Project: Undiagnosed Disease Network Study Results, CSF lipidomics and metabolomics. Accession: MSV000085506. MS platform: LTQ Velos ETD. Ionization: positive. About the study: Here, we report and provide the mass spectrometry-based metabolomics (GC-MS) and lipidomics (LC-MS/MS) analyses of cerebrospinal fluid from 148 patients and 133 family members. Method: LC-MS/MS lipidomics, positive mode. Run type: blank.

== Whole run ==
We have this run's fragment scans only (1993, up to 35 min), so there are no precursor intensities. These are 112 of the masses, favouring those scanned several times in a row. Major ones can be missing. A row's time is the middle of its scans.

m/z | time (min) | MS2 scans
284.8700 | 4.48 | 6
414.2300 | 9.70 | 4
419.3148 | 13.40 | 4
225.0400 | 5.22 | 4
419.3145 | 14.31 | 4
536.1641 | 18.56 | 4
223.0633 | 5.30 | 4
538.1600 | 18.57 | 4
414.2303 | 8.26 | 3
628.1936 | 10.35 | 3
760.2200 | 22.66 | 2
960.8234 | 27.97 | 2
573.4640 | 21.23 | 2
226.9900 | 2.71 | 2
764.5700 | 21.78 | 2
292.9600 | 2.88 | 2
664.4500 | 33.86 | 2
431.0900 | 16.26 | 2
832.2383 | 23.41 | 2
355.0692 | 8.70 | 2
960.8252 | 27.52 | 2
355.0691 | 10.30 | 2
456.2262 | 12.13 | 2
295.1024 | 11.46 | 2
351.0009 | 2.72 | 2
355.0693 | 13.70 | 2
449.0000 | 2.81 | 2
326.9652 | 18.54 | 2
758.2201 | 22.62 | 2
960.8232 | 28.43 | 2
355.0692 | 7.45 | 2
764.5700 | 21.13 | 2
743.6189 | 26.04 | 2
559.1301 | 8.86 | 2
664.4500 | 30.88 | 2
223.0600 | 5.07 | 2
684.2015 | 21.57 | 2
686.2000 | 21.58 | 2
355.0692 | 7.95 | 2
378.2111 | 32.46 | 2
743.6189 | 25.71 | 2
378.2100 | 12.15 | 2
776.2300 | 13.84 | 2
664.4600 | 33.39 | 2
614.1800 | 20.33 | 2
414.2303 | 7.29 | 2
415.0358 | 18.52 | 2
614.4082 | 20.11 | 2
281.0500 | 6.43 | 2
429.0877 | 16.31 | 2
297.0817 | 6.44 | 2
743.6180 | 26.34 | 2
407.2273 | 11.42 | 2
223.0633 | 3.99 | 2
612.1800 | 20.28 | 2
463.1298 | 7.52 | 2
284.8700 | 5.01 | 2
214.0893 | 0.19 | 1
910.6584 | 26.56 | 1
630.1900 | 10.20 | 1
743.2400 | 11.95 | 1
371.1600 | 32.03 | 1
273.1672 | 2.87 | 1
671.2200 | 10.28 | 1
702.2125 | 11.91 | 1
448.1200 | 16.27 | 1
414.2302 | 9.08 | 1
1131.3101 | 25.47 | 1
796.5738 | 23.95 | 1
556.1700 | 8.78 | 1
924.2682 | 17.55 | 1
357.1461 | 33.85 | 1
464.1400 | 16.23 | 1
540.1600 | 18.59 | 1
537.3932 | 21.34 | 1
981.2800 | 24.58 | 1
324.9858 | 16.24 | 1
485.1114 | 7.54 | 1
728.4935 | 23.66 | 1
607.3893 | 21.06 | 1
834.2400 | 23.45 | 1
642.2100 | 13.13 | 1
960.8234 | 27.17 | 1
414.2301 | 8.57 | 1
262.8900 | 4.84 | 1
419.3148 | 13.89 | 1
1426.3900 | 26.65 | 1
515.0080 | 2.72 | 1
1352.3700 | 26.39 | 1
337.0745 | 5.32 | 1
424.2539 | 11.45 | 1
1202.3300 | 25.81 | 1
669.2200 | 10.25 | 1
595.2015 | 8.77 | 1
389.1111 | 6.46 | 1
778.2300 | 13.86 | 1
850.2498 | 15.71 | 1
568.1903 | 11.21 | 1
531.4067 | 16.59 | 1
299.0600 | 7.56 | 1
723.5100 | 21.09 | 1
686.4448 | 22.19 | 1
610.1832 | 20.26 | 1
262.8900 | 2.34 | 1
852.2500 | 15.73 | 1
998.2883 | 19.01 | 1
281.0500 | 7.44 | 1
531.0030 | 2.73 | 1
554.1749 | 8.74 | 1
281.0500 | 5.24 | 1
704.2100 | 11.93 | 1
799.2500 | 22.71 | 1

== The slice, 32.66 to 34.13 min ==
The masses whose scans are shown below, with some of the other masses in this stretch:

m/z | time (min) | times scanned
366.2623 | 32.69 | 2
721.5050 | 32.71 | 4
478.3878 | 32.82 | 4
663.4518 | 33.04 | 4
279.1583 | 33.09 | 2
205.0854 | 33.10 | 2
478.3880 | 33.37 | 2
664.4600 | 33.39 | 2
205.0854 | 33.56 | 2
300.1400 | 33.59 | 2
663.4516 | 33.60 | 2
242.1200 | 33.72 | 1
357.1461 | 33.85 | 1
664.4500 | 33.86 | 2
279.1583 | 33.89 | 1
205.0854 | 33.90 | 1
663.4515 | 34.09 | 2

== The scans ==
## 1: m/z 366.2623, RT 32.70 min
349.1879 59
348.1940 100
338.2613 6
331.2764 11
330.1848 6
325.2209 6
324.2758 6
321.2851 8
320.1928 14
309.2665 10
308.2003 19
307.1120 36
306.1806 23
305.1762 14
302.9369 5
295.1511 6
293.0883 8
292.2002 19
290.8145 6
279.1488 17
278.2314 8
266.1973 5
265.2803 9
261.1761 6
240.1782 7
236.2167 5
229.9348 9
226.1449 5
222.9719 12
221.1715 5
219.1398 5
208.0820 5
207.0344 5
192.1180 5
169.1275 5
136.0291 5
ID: Tentative composition C21H36NO4+. This scan alone may not settle the call. Much of the strong signal is not assigned to this ion.

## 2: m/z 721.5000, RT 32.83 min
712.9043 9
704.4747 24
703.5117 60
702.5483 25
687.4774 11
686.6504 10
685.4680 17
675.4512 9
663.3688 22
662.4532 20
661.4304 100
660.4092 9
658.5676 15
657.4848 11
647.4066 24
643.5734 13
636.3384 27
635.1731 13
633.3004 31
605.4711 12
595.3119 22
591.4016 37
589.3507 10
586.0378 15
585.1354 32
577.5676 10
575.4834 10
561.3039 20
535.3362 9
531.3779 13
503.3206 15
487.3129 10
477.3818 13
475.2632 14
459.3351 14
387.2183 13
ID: Neutral losses: NH3 to 704.4747, CH2O2 + H2O to 657.4848.

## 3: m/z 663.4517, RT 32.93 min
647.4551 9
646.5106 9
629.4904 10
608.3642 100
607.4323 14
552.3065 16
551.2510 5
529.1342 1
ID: Composition C42H64O4P+; not identified further. This scan alone may not settle the call. Much of the strong signal is not assigned to this ion.

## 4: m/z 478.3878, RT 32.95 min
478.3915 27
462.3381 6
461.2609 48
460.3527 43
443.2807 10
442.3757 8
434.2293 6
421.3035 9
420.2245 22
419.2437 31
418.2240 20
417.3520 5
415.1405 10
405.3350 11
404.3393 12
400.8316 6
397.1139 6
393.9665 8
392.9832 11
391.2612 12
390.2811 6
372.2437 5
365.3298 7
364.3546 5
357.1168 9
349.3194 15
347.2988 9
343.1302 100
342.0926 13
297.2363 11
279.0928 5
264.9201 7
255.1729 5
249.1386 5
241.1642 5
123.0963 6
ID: Tentative composition C29H52NO4+. This scan alone may not settle the call. Much of the strong signal is not assigned to this ion.

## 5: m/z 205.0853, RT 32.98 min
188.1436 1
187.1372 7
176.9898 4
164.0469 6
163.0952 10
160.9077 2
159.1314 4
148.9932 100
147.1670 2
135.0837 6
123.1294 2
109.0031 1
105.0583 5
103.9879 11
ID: Tentative composition C12H13O3+. This scan alone may not settle the call. Much of the strong signal is not assigned to this ion.

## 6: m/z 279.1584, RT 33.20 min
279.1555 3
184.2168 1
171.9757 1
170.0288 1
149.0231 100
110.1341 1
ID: Likely formula C16H22O4 ([M+H]+, ion C16H23O4+). (p = 0.76). Class: Benzene and substituted derivatives.
Ranked candidates for C16H22O4 [M+H]+: Diisobutyl phthalate, CC(C)COC(=O)c1ccccc1C(=O)OCC(C)C 0.26; Dibutyl phthalate, CCCCOC(=O)c1ccccc1C(=O)OCCCC 0.05; Octyl hydrogen phthalate, CCCCCCCCOC(=O)c1ccccc1C(=O)O 0.05; not listed 0.64
Assigned peaks: 149.0231 C8H5O3+

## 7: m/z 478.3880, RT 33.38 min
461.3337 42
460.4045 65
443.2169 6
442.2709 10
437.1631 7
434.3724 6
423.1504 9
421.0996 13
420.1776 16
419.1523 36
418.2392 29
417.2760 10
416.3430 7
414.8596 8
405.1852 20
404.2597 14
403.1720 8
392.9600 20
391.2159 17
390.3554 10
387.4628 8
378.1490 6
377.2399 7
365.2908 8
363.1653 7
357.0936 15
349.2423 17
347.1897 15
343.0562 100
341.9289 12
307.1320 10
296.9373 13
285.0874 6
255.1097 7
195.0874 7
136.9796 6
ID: Tentative composition C29H52NO4+. This scan alone may not settle the call. Much of the strong signal is not assigned to this ion.

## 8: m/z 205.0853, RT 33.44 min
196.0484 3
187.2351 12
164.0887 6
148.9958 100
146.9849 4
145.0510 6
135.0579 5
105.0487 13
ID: Tentative composition C12H13O3+. This scan alone may not settle the call. Much of the strong signal is not assigned to this ion.

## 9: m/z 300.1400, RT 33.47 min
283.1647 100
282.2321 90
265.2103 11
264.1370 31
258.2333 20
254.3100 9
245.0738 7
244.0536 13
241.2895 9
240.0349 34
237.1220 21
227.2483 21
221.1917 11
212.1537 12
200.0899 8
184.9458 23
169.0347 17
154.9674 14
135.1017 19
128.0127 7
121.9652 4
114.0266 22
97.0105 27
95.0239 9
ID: Low-mass fragments fit 135.1017 C6H15O3+, 95.0239 C4H3N2O+.

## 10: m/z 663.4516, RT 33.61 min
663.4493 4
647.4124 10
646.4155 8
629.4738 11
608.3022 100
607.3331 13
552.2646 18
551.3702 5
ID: Composition C42H64O4P+; not identified further. This scan alone may not settle the call. Much of the strong signal is not assigned to this ion.

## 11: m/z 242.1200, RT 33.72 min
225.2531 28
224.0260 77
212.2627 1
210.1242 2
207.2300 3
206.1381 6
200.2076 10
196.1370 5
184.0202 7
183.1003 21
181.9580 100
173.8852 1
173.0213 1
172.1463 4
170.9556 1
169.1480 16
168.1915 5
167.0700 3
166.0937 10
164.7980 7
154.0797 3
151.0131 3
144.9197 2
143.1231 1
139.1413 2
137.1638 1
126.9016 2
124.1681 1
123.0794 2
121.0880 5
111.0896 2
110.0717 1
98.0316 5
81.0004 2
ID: Tentative composition C12H20NO2S+. This scan alone may not settle the call. Much of the strong signal is not assigned to this ion.

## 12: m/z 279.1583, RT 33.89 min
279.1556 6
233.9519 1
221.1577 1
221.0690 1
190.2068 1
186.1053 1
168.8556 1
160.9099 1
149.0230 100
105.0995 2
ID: Likely formula C16H22O4 ([M+H]+, ion C16H23O4+). (p = 0.73).
Ranked candidates for C16H22O4 [M+H]+: Diisobutyl phthalate, CC(C)COC(=O)c1ccccc1C(=O)OCC(C)C 0.25; Dibutyl phthalate, CCCCOC(=O)c1ccccc1C(=O)OCCCC 0.05; Octyl hydrogen phthalate, CCCCCCCCOC(=O)c1ccccc1C(=O)O 0.04; not listed 0.66
Assigned peaks: 149.0230 C8H5O3+

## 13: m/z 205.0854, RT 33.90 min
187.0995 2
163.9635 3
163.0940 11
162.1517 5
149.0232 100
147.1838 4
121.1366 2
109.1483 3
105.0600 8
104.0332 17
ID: Tentative composition C12H13O3+. (p = 0.66).
Assigned peaks: 149.0232 C8H5O3+

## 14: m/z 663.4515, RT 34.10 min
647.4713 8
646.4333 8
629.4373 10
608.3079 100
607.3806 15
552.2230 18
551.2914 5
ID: Composition C42H64O4P+; not identified further. This scan alone may not settle the call. Much of the strong signal is not assigned to this ion.

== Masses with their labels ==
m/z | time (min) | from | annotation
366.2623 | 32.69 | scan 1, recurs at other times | tentatively C21H36NO4+ (the spectrum may be mixed) (perhaps background, or a peak's tail)
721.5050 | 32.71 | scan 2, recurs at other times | no label (perhaps background, or a peak's tail)
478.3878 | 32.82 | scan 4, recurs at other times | tentatively C29H52NO4+ (the spectrum may be mixed) (perhaps background, or a peak's tail)
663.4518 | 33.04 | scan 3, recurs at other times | probably C42H64O4P+ (the spectrum may be mixed) (perhaps background, or a peak's tail)
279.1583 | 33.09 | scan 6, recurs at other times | probably C16H22O4 [M+H]+ (perhaps background, or a peak's tail)
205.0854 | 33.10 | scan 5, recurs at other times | tentatively C12H13O3+ (the spectrum may be mixed) (perhaps background, or a peak's tail)
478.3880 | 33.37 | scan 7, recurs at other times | tentatively C29H52NO4+ (the spectrum may be mixed) (perhaps background, or a peak's tail)
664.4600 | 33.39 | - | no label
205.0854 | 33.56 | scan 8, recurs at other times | tentatively C12H13O3+ (the spectrum may be mixed) (perhaps background, or a peak's tail)
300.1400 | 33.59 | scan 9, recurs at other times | no label (perhaps background, or a peak's tail)
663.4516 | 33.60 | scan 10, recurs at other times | probably C42H64O4P+ (the spectrum may be mixed) (perhaps background, or a peak's tail)
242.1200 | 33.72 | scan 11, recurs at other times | tentatively C12H20NO2S+ (the spectrum may be mixed) (perhaps background, or a peak's tail)
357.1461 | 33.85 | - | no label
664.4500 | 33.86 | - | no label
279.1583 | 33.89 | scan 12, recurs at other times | probably C16H22O4 [M+H]+ (perhaps background, or a peak's tail)
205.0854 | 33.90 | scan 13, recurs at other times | tentatively C12H13O3+ (perhaps background, or a peak's tail)
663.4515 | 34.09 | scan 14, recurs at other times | probably C42H64O4P+ (the spectrum may be mixed) (perhaps background, or a peak's tail)